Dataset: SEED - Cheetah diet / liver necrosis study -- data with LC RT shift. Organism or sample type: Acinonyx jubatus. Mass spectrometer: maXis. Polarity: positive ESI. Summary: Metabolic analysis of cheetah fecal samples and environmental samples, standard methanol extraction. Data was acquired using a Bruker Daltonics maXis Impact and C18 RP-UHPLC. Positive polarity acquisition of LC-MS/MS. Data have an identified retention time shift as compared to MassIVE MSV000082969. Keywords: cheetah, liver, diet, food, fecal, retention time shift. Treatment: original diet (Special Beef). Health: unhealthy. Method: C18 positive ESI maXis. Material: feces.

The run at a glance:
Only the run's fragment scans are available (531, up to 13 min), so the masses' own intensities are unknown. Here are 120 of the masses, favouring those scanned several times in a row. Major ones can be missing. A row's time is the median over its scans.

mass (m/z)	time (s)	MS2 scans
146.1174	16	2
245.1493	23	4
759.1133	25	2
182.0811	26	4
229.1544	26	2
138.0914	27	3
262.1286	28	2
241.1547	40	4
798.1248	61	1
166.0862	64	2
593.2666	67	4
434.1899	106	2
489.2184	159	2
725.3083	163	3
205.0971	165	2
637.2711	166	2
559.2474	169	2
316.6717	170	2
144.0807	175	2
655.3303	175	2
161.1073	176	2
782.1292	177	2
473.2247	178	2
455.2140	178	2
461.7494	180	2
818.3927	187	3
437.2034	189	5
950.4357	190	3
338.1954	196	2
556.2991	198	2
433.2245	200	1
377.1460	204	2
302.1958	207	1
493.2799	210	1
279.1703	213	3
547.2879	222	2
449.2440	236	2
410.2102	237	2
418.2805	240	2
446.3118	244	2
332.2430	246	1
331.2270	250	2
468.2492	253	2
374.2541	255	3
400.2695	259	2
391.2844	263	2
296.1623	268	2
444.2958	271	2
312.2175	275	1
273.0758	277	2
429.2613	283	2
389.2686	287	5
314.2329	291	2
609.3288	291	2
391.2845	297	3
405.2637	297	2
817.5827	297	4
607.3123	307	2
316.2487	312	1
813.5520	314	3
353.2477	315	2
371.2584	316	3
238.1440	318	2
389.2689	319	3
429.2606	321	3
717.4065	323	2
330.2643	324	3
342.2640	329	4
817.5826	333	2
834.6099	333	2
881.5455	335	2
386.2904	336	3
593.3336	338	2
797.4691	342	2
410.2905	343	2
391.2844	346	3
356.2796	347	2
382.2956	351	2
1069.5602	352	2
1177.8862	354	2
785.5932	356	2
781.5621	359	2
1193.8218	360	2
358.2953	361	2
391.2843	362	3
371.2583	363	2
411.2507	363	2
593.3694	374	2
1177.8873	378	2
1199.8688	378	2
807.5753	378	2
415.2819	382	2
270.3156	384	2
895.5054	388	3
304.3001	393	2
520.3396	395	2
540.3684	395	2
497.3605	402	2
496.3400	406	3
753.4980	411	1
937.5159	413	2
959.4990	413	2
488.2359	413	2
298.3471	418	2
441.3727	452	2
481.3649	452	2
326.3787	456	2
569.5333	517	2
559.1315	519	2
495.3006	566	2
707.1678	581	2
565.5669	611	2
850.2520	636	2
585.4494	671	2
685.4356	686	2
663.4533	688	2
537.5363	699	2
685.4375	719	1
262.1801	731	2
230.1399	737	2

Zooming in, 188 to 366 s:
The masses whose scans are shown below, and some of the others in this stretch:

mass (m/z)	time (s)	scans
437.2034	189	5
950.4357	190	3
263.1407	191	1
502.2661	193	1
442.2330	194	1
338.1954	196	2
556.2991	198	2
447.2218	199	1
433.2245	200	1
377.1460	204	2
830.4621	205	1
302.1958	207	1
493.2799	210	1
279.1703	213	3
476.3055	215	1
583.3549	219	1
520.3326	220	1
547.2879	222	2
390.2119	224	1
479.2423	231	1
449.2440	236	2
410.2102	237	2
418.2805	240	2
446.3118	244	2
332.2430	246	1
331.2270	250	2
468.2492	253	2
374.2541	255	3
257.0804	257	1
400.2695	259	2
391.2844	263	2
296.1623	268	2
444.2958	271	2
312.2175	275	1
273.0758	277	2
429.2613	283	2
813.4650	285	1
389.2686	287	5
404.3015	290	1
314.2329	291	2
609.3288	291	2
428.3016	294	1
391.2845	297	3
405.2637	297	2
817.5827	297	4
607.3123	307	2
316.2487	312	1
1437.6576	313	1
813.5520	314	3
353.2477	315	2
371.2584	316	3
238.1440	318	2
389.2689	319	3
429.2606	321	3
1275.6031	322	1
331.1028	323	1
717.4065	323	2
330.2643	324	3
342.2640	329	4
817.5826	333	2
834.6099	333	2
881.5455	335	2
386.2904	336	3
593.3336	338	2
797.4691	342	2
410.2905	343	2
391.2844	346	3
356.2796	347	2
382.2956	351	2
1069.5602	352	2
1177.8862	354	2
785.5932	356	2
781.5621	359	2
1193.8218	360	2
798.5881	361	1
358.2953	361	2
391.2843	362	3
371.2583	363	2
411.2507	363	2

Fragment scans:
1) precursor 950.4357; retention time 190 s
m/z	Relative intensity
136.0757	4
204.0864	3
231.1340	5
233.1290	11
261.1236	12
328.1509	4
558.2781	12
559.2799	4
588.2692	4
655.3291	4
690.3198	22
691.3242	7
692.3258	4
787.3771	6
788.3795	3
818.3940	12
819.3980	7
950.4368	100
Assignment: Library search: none. Formula: undetermined. Mass differences fit C5H8O4 to 818.3940. Low-mass fragments fit 136.0757 C8H10NO+. Often a marker: 136.0757 (tyrosine immonium); isomers are possible.

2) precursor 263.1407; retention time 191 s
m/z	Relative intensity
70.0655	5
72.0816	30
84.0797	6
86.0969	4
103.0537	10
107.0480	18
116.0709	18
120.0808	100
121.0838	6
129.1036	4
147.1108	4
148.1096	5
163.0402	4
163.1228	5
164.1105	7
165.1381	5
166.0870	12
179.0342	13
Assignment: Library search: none. Formula: undetermined. Low-mass fragments fit 120.0808 C8H10N+, 116.0709 C5H10NO2+, 103.0537 C8H7+, 70.0655 C4H8N+. Often a marker: 120.0808 (phenylalanine immonium); isomers are possible.

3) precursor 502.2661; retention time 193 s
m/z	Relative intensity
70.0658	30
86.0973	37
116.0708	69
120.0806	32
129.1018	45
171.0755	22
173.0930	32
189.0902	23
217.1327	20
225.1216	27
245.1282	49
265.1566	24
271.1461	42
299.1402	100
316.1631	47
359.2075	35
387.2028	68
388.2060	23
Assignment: Ion formula probably C25H36N5O6+.
Peak formulas, by exact mass: 70.0658 C4H8N+; 86.0973 C5H12N+; 116.0708 C5H10NO2+; 120.0806 C8H10N+; 129.1018 C6H13N2O+; 171.0755 C7H11N2O3+; 173.0930 C7H13N2O3+; 189.0902 C12H13O2+; 217.1327 C13H17N2O+; 245.1282 C14H17N2O2+; 265.1566 C17H19N3+•; 316.1631 C14H24N2O6+•; 359.2075 C19H27N4O3+ (loss of C6H9NO3); 387.2028 C20H27N4O4+ (loss of C5H9NO2)

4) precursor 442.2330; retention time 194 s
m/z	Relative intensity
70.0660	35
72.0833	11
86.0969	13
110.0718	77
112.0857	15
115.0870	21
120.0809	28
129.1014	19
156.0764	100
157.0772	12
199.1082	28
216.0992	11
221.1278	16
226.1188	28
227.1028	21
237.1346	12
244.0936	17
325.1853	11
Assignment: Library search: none. Formula: undetermined. Low-mass fragments fit 156.0764 C6H10N3O2+, 120.0809 C8H10N+, 115.0870 C5H11N2O+, 86.0969 C5H12N+. Often a marker: 120.0809 (phenylalanine immonium); isomers are possible.

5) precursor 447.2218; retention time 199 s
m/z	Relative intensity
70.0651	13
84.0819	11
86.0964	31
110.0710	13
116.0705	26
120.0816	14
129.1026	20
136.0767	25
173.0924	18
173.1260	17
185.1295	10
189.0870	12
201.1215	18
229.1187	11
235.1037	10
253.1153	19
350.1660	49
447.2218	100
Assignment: Likely formula C20H32N4O6 ([M+Na]+, ion C20H32N4NaO6+). A better scan would help confirm this.
Peak formulas, by exact mass: 70.0651 C4H8N+; 86.0964 C5H12N+; 110.0710 C5H8N3+; 116.0705 C5H10NO2+; 120.0816 C8H10N+; 129.1026 C6H13N2O+; 173.0924 C7H13N2O3+; 189.0870 C7H13N2O4+; 201.1215 C7H18N2NaO3+; 229.1187 C10H17N2O4+; 235.1037 C7H15N4O5+; 253.1153 C10H18N2NaO4+ (loss of C10H14N2O2); 447.2218 C20H32N4NaO6+ (precursor)

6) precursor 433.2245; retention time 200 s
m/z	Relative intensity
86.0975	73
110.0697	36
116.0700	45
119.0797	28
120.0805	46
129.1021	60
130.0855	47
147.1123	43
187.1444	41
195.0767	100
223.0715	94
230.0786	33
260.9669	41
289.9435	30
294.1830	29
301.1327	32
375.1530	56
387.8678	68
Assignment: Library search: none. Formula: undetermined. Low-mass fragments fit 147.1123 C6H15N2O2+, 129.1021 C6H13N2O+, 120.0805 C8H10N+. Often a marker: 120.0805 (phenylalanine immonium); isomers are possible.

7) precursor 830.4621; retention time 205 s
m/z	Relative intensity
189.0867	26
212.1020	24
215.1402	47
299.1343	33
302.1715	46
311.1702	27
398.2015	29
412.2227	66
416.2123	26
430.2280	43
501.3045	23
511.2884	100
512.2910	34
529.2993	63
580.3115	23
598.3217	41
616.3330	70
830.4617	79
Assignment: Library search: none. Formula: undetermined.

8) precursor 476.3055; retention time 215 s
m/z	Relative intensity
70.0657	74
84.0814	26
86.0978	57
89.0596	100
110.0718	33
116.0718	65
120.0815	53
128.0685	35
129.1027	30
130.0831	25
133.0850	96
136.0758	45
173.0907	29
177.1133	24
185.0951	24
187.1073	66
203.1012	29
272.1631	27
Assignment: Ion formula probably C20H46NO11+. A better scan would help confirm this.

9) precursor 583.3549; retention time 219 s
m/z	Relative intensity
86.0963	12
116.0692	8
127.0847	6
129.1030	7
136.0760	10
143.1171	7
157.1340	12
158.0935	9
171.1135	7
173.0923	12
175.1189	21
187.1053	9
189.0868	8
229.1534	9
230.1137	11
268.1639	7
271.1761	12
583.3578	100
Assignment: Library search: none. Formula: undetermined. Low-mass fragments fit 173.0923 C7H13N2O3+, 136.0760 C8H10NO+, 86.0963 C5H12N+. Often a marker: 136.0760 (tyrosine immonium), 86.0963 (leucine or isoleucine immonium); isomers are possible.

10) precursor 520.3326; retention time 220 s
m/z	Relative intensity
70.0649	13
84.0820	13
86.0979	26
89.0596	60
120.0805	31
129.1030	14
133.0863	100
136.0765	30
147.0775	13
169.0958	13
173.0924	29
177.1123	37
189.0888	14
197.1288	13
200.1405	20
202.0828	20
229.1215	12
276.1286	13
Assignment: The ion is C22H50NO12+. Likely class: Organooxygen compounds. A better scan would help confirm this.
Peak formulas, by exact mass: 89.0596 C4H9O2+; 133.0863 C6H13O3+; 177.1123 C8H17O4+; 229.1215 C15H17O2+

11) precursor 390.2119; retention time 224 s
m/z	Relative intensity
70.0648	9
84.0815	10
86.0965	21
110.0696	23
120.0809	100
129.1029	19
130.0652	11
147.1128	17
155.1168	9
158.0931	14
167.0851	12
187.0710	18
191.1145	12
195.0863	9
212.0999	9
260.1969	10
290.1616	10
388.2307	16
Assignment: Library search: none. Formula: undetermined. Low-mass fragments fit 147.1128 C6H15N2O2+, 130.0652 C9H8N+, 120.0809 C8H10N+, 86.0965 C5H12N+, 70.0648 C4H8N+. Often a marker: 120.0809 (phenylalanine immonium), 86.0965 (leucine or isoleucine immonium); isomers are possible.

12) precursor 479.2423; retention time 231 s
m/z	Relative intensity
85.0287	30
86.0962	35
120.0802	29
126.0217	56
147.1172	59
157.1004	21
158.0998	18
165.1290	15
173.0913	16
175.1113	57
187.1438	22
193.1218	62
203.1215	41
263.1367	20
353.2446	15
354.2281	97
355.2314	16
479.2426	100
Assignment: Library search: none. Tentative formulas, best first: C21H39N2O8S+, score 0.17. Low-mass fragments fit 147.1172 C11H15+, 120.0802 C8H10N+, 86.0962 C5H12N+, 85.0287 C4H5O2+. Often a marker: 120.0802 (phenylalanine immonium), 86.0962 (leucine or isoleucine immonium); isomers are possible.

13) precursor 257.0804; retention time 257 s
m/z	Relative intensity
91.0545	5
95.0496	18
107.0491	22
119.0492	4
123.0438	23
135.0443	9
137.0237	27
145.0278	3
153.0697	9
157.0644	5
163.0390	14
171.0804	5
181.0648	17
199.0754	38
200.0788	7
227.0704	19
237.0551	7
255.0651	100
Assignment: [M+H]+ of C15H12O4, probably Dihydrodaidzein, O=C1c2ccc(O)cc2OCC1c1ccc(O)cc1.
Peak formulas, by exact mass: 91.0545 C7H7+ benzyl/tropylium; 95.0496 C6H7O+ (loss of C9H6O3); 107.0491 C7H7O+ (loss of C8H6O3); 123.0438 C7H7O2+ (loss of C8H6O2); 135.0443 C8H7O2+ (loss of C7H6O2); 137.0237 C7H5O3+ (loss of C8H8O); 153.0697 C12H9+ (loss of C3H4O4); 157.0644 C11H9O+ (loss of C4H4O3); 163.0390 C9H7O3+ (loss of C6H6O); 171.0804 C12H11O+ (loss of C3H2O3); 181.0648 C13H9O+ (loss of C2H4O3); 199.0754 C13H11O2+ (loss of C2H2O2); 227.0704 C14H11O3+ (loss of CH2O)
Candidates for C15H12O4 [M+H]+, with the chance of each: 0.78 Dihydrodaidzein, O=C1c2ccc(O)cc2OCC1c1ccc(O)cc1; 0.04 isoliquiritigenin, O=C(C=Cc1ccc(O)cc1)c1ccc(O)cc1O; 0.03 5-hydroxy-3-(4-hydroxyphenyl)-2,3-dihydrochromen-4-one, O=C1c2c(O)cccc2OCC1c1ccc(O)cc1; 0.15 other

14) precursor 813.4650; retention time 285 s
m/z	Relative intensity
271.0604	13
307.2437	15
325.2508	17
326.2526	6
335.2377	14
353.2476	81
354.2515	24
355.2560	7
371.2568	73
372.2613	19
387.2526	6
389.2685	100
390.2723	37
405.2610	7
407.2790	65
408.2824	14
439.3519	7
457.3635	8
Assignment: Likely formula C42H68O15 ([M+H]+, ion C42H69O15+). A better scan would help confirm this.
Peak formulas, by exact mass: 271.0604 C15H11O5+; 335.2377 C24H31O+; 353.2476 C24H33O2+; 371.2568 C24H35O3+; 387.2526 C24H35O4+; 389.2685 C24H37O4+; 407.2790 C24H39O5+
Candidates for C42H68O15 [M+H]+, with the chance of each: 0.22 Kudzusaponin SA1, CC1(C)CC2C3=CCC4C5(C)CCC(OC6OC(C(=O)O)C(O)C(O)C6OC6OC(CO)C(O)C(O)C6O)C(C)(CO)C5CCC4(C)C3(C)CCC2(C)C(O)C1O; 0.78 other

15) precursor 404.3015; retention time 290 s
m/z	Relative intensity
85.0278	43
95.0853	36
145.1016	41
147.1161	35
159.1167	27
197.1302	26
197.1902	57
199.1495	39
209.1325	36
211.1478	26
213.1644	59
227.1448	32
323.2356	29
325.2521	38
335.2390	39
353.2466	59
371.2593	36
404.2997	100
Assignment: Level 3: CAR 14:0;O2 | C21H41NO6 | [M+H]+.
Peak formulas, by exact mass: 85.0278 C4H5O2+; 95.0853 C7H11+; 145.1016 C11H13+; 147.1161 C11H15+; 159.1167 C12H15+; 197.1902 C13H25O+; 209.1325 C16H17+; 211.1478 C16H19+; 213.1644 C16H21+; 404.2997 C21H42NO6+ (precursor)

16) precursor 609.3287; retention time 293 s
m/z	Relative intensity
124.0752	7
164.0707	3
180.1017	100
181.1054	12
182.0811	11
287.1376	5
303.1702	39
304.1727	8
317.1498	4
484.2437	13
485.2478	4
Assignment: Likely formula C33H44N4O7 ([M+H]+, ion C33H45N4O7+).
Peak formulas, by exact mass: 124.0752 C7H10NO+; 180.1017 C10H14NO2+; 182.0811 C9H12NO3+; 303.1702 C17H23N2O3+; 317.1498 C17H21N2O4+; 484.2437 C26H34N3O6+ (loss of C7H11NO)

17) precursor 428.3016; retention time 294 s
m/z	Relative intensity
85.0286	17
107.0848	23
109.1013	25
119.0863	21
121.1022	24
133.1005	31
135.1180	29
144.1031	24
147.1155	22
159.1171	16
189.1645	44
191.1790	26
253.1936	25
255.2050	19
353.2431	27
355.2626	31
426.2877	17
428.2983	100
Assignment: The ion is C23H42NO6+. A better scan would help confirm this.

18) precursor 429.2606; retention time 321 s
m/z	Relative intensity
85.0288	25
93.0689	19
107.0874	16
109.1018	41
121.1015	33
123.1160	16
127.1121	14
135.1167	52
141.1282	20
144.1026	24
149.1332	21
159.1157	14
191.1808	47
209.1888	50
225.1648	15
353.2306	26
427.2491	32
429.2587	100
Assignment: Likely formula C24H38O5 ([M+Na]+, ion C24H38NaO5+). A better scan would help confirm this.
Peak formulas, by exact mass: 85.0288 C4H5O2+; 93.0689 C7H9+; 109.1018 C8H13+; 121.1015 C9H13+; 123.1160 C9H15+; 127.1121 C8H15O+; 135.1167 C10H15+; 141.1282 C9H17O+; 149.1332 C11H17+; 353.2306 C18H34NaO5+ (loss of C6H4); 429.2587 C24H38NaO5+ (precursor)
Candidates for C24H38O5 [M+Na]+, with the chance of each: 0.05 3-alpha-7-beta-12-keto, CC(CCC(=O)O)C1CCC2C3C(O)CC4CC(O)CCC4(C)C3CC(=O)C12C; 0.04 3alpha,9alpha-Dihydroxy-11-oxo-5beta-cholan-24-oic Acid, CC(CCC(=O)O)C1CCC2C3CCC4CC(O)CCC4(C)C3(O)C(=O)CC12C; 0.03 CC(CCC(=O)O)C1CCC2C3C(O)CC4CC(O)CCC4(C)C3C(=O)CC12C; 0.88 other

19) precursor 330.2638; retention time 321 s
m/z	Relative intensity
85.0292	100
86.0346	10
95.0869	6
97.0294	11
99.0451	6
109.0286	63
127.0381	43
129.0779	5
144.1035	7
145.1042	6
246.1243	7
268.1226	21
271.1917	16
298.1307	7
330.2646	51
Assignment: Ion formula probably C18H36NO4+. A better scan would help confirm this.
Peak formulas, by exact mass: 85.0292 C4H5O2+; 97.0294 C5H5O2+; 109.0286 C6H5O2+; 127.0381 C6H7O3+; 330.2646 C18H36NO4+ (precursor)

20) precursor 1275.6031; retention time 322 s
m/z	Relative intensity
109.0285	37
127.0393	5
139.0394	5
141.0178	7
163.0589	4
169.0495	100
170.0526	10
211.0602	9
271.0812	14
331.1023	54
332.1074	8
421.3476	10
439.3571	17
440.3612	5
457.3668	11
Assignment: [M+H]+ of C61H94O28; probably Soyasaponin Af, CC(=O)OCC1OC(OC2C(O)COC(OC3C(O)C(C)(C)CC4C5=CCC6C7(C)CCC(OC8OC(C(=O)O)C(O)C(O)C8OC8OC(CO)C(O)C(O)C8O)C(C)(CO)C7CCC6(C)C5(C)CCC43C)C2O)C(OC(C)=O)C(OC(C)=O)C1OC(C)=O or a near isomer.
Peak formulas, by exact mass: 109.0285 C6H5O2+; 127.0393 C6H7O3+; 139.0394 C7H7O3+; 141.0178 C6H5O4+; 169.0495 C8H9O4+; 211.0602 C10H11O5+; 271.0812 C12H15O7+; 331.1023 C14H19O9+; 421.3476 C30H45O+; 439.3571 C30H47O2+; 457.3668 C30H49O3+

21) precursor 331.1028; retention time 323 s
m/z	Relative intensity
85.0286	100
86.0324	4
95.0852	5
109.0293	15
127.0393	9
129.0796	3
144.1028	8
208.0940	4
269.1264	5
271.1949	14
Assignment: Ion formula probably C14H19O9+.
Peak formulas, by exact mass: 85.0286 C4H5O2+; 95.0852 C7H11+; 109.0293 C6H5O2+; 127.0393 C6H7O3+

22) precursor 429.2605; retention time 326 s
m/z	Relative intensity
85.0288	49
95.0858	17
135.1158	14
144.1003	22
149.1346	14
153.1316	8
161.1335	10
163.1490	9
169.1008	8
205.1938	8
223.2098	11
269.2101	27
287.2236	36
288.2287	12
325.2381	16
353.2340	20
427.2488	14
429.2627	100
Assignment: Ion formula probably C24H38NaO5+. A better scan would help confirm this.

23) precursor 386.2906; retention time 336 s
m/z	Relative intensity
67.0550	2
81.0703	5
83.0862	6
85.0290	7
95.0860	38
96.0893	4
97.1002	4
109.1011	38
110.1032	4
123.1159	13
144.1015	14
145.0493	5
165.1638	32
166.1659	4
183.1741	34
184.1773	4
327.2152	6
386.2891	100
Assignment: Likely formula C21H39NO5 ([M+H]+, ion C21H40NO5+).
Peak formulas, by exact mass: 67.0550 C5H7+; 81.0703 C6H9+; 83.0862 C6H11+; 85.0290 C4H5O2+; 95.0860 C7H11+; 97.1002 C7H13+; 109.1011 C8H13+; 123.1159 C9H15+; 144.1015 C7H14NO2+; 145.0493 C6H9O4+; 165.1638 C12H21+; 183.1741 C12H23O+; 386.2891 C21H40NO5+ (precursor)

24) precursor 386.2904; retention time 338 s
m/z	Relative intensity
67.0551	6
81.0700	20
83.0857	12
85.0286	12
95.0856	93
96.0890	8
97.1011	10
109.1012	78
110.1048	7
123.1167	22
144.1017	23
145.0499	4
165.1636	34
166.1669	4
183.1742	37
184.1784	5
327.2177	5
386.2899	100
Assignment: Likely formula C21H39NO5 ([M+H]+, ion C21H40NO5+).
Peak formulas, by exact mass: 67.0551 C5H7+; 81.0700 C6H9+; 83.0857 C6H11+; 85.0286 C4H5O2+; 95.0856 C7H11+; 97.1011 C7H13+; 109.1012 C8H13+; 123.1167 C9H15+; 144.1017 C7H14NO2+; 145.0499 C6H9O4+; 165.1636 C12H21+; 183.1742 C12H23O+; 386.2899 C21H40NO5+ (precursor)

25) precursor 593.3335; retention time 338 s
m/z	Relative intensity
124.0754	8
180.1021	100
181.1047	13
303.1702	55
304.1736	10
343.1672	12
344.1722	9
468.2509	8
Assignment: Tentatively Urobilinogen, CCC1=C(C)C(Cc2[nH]c(Cc3[nH]c(CC4NC(=O)C(C)=C4CC)c(C)c3CCC(=O)O)c(CCC(=O)O)c2C)NC1=O (C33H44N4O6, [M+H]+). Likely class: Tetrapyrroles and derivatives.
Peak formulas, by exact mass: 124.0754 C7H10NO+; 180.1021 C10H14NO2+; 303.1702 C17H23N2O3+; 343.1672 C22H21N3O+•
Candidates for C33H44N4O6 [M+H]+, with the chance of each: 0.65 Urobilinogen, CCC1=C(C)C(Cc2[nH]c(Cc3[nH]c(CC4NC(=O)C(C)=C4CC)c(C)c3CCC(=O)O)c(CCC(=O)O)c2C)NC1=O; 0.06 CCC1=C(C)C(Cc2[nH]c(Cc3[nH]c(CC4NC(=O)C(CC)=C4C)c(C)c3CCC(=O)O)c(CCC(=O)O)c2C)NC1=O; 0.29 other

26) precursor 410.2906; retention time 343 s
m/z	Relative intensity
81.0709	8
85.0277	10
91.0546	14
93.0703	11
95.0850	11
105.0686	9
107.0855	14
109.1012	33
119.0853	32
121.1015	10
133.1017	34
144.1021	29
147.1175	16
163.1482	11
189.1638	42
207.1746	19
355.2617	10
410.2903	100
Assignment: Likely formula C23H39NO5 ([M+H]+, ion C23H40NO5+).
Peak formulas, by exact mass: 85.0277 C4H5O2+; 91.0546 C7H7+; 93.0703 C7H9+; 95.0850 C7H11+; 107.0855 C8H11+; 109.1012 C8H13+; 119.0853 C9H11+; 121.1015 C9H13+; 133.1017 C10H13+; 144.1021 C7H14NO2+; 147.1175 C11H15+; 163.1482 C12H19+; 189.1638 C14H21+; 207.1746 C14H23O+; 410.2903 C23H40NO5+ (precursor)

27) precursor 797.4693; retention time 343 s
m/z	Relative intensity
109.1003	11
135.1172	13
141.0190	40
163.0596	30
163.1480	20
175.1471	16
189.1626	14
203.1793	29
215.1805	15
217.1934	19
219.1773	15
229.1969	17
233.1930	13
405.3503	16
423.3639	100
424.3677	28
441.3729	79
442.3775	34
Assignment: The ion is C42H69O14+.
Peak formulas, by exact mass: 109.1003 C8H13+; 135.1172 C10H15+; 141.0190 C6H5O4+; 163.0596 C6H11O5+; 163.1480 C12H19+; 175.1471 C13H19+; 203.1793 C15H23+; 405.3503 C30H45+; 441.3729 C30H49O2+

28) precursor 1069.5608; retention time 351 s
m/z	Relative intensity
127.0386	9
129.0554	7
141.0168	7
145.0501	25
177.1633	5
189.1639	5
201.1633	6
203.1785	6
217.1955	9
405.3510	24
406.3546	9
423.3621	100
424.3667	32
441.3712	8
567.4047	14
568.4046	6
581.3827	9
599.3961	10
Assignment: [M+H]+ of C54H84O21; probably Soyasaponin bg, CC1=C(O)C(=O)CC(OC2CC(C)(C)CC3C4=CCC5C6(C)CCC(OC7OC(C(=O)O)C(O)C(O)C7OC7OC(CO)C(O)C(O)C7OC7OC(C)C(O)C(O)C7O)C(C)(CO)C6CCC5(C)C4(C)CCC23C)O1 or a near isomer.
Peak formulas, by exact mass: 127.0386 C6H7O3+; 129.0554 C6H9O3+; 145.0501 C6H9O4+; 177.1633 C13H21+; 189.1639 C14H21+; 201.1633 C15H21+; 203.1785 C15H23+; 217.1955 C16H25+; 405.3510 C30H45+; 423.3621 C30H47O+; 441.3712 C30H49O2+

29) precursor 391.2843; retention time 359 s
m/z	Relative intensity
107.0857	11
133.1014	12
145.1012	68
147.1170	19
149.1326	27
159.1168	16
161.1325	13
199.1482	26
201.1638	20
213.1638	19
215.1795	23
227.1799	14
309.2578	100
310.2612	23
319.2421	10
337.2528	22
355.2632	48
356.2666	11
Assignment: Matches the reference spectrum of 12-Ketolithocholic acid. Formula C24H38O4, ion [M+H]+, structure CC(CCC(=O)O)C1CCC2C3CCC4CC(O)CCC4(C)C3CC(=O)C12C.
Peak formulas, by exact mass: 107.0857 C8H11+; 133.1014 C10H13+; 145.1012 C11H13+; 147.1170 C11H15+; 149.1326 C11H17+; 159.1168 C12H15+; 161.1325 C12H17+; 199.1482 C15H19+ (loss of C9H20O4); 201.1638 C15H21+ (loss of C9H18O4); 213.1638 C16H21+ (loss of C8H18O4); 215.1795 C16H23+ (loss of C8H16O4); 227.1799 C17H23+ (loss of C7H16O4); 309.2578 C23H33+; 319.2421 C24H31+; 337.2528 C24H33O+ (loss of 3 H2O); 355.2632 C24H35O2+ (loss of 2 H2O)

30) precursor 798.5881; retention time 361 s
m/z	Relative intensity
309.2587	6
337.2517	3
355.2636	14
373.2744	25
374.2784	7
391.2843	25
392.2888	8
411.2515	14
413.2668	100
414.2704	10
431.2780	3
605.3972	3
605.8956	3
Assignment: Appears at about the same time as scan 29, and together they fit one molecule, C24H38O4, as [M+H]+ there and [2M+NH4]+ here. The ion is then C48H80NO8+.

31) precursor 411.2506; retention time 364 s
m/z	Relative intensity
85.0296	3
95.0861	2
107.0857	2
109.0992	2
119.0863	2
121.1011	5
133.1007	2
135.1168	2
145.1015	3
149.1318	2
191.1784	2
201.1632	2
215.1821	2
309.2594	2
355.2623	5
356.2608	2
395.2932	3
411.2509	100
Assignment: Likely formula C24H36O4 ([M+Na]+, ion C24H36NaO4+).
Peak formulas, by exact mass: 95.0861 C7H11+; 107.0857 C8H11+; 119.0863 C9H11+; 121.1011 C9H13+; 133.1007 C10H13+; 135.1168 C10H15+; 145.1015 C11H13+; 149.1318 C11H17+; 191.1784 C14H23+; 201.1632 C15H21+; 411.2509 C24H36NaO4+ (precursor)
Candidates for C24H36O4 [M+Na]+, with the chance of each: 0.09 7alpha-hydroxy-3-oxochol-4-en-24-oate, CC(CCC(=O)O)C1CCC2C3C(O)CC4=CC(=O)CCC4(C)C3CCC12C; 0.06 3beta-Hydroxy-7-oxochol-5-en-24-oic Acid, CC(CCC(=O)O)C1CCC2C3C(=O)C=C4CC(O)CCC4(C)C3CCC12C; 0.04 12beta-Hydroxy-3-oxochol-4-en-24-oic Acid, CC(CCC(=O)O)C1CCC2C3CCC4=CC(=O)CCC4(C)C3CC(O)C12C; 0.81 other

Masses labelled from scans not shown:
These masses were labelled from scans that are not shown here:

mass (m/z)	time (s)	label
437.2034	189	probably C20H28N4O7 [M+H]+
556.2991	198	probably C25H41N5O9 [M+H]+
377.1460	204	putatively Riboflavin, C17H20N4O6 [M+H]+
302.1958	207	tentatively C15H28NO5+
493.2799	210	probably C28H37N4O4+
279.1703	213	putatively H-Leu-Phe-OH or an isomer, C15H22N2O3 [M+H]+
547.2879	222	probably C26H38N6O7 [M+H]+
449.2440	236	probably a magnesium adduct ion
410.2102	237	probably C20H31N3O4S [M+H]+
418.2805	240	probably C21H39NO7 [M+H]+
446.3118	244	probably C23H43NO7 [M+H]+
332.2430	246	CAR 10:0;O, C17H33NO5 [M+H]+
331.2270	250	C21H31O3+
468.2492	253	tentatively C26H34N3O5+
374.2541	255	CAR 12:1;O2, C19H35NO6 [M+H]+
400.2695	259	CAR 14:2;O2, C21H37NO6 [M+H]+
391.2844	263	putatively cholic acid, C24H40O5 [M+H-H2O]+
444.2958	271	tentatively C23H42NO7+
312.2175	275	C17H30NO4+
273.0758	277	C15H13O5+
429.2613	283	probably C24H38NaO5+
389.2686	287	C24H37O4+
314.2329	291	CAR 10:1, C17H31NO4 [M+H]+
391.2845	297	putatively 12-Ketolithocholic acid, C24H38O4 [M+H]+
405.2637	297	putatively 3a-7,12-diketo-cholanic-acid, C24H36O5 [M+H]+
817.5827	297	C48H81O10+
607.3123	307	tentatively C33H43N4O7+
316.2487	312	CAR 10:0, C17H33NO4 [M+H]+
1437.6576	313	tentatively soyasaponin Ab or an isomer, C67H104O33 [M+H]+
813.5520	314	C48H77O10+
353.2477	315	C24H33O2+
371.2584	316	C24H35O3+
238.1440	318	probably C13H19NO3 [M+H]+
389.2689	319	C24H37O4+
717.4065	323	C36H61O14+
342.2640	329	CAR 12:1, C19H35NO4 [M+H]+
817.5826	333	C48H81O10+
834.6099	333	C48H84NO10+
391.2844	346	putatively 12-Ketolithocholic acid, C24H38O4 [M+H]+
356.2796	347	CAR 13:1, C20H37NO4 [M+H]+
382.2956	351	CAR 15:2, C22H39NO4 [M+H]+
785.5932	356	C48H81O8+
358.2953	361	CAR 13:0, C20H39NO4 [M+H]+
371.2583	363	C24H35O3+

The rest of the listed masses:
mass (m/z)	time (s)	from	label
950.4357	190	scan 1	no label
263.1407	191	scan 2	no label
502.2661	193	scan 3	tentatively C25H36N5O6+
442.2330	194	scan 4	no label
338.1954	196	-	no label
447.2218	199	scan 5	probably C20H32N4O6 [M+Na]+
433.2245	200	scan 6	no label
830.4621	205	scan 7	no label
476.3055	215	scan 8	tentatively C20H46NO11+
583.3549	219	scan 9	no label
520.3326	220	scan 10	probably C22H50NO12+
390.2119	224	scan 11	no label
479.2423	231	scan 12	no label
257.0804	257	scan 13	likely Dihydrodaidzein, C15H12O4 [M+H]+
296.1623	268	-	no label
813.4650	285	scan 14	probably C42H68O15 [M+H]+
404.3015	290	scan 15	CAR 14:0;O2, C21H41NO6 [M+H]+
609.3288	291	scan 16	probably C33H44N4O7 [M+H]+
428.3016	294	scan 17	probably C23H42NO6+
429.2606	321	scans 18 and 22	probably C24H38O5 [M+Na]+
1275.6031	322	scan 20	likely Soyasaponin Af or an isomer, C61H94O28 [M+H]+
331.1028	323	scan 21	tentatively C14H19O9+
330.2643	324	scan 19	tentatively C18H36NO4+
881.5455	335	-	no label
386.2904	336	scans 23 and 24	probably C21H39NO5 [M+H]+
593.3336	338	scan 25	tentatively Urobilinogen, C33H44N4O6 [M+H]+
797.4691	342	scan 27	C42H69O14+
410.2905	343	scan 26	probably C23H39NO5 [M+H]+
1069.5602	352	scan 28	likely Soyasaponin bg or an isomer, C54H84O21 [M+H]+
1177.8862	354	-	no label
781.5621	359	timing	probably [2M+H]+ of the molecule that gives 391.2843 (putatively 12-Ketolithocholic acid)
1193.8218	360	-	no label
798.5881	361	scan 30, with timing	probably [2M+NH4]+ of the molecule that gives 391.2843 (putatively 12-Ketolithocholic acid)
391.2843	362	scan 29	putatively 12-Ketolithocholic acid, C24H38O4 [M+H]+
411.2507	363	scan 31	probably C24H36O4 [M+Na]+

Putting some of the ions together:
- At 362 s, 3 masses probably come from one molecule, putatively 12-Ketolithocholic acid (C24H38O4): 391.2843 [M+H]+, 781.5621 [2M+H]+ and 798.5881 [2M+NH4]+.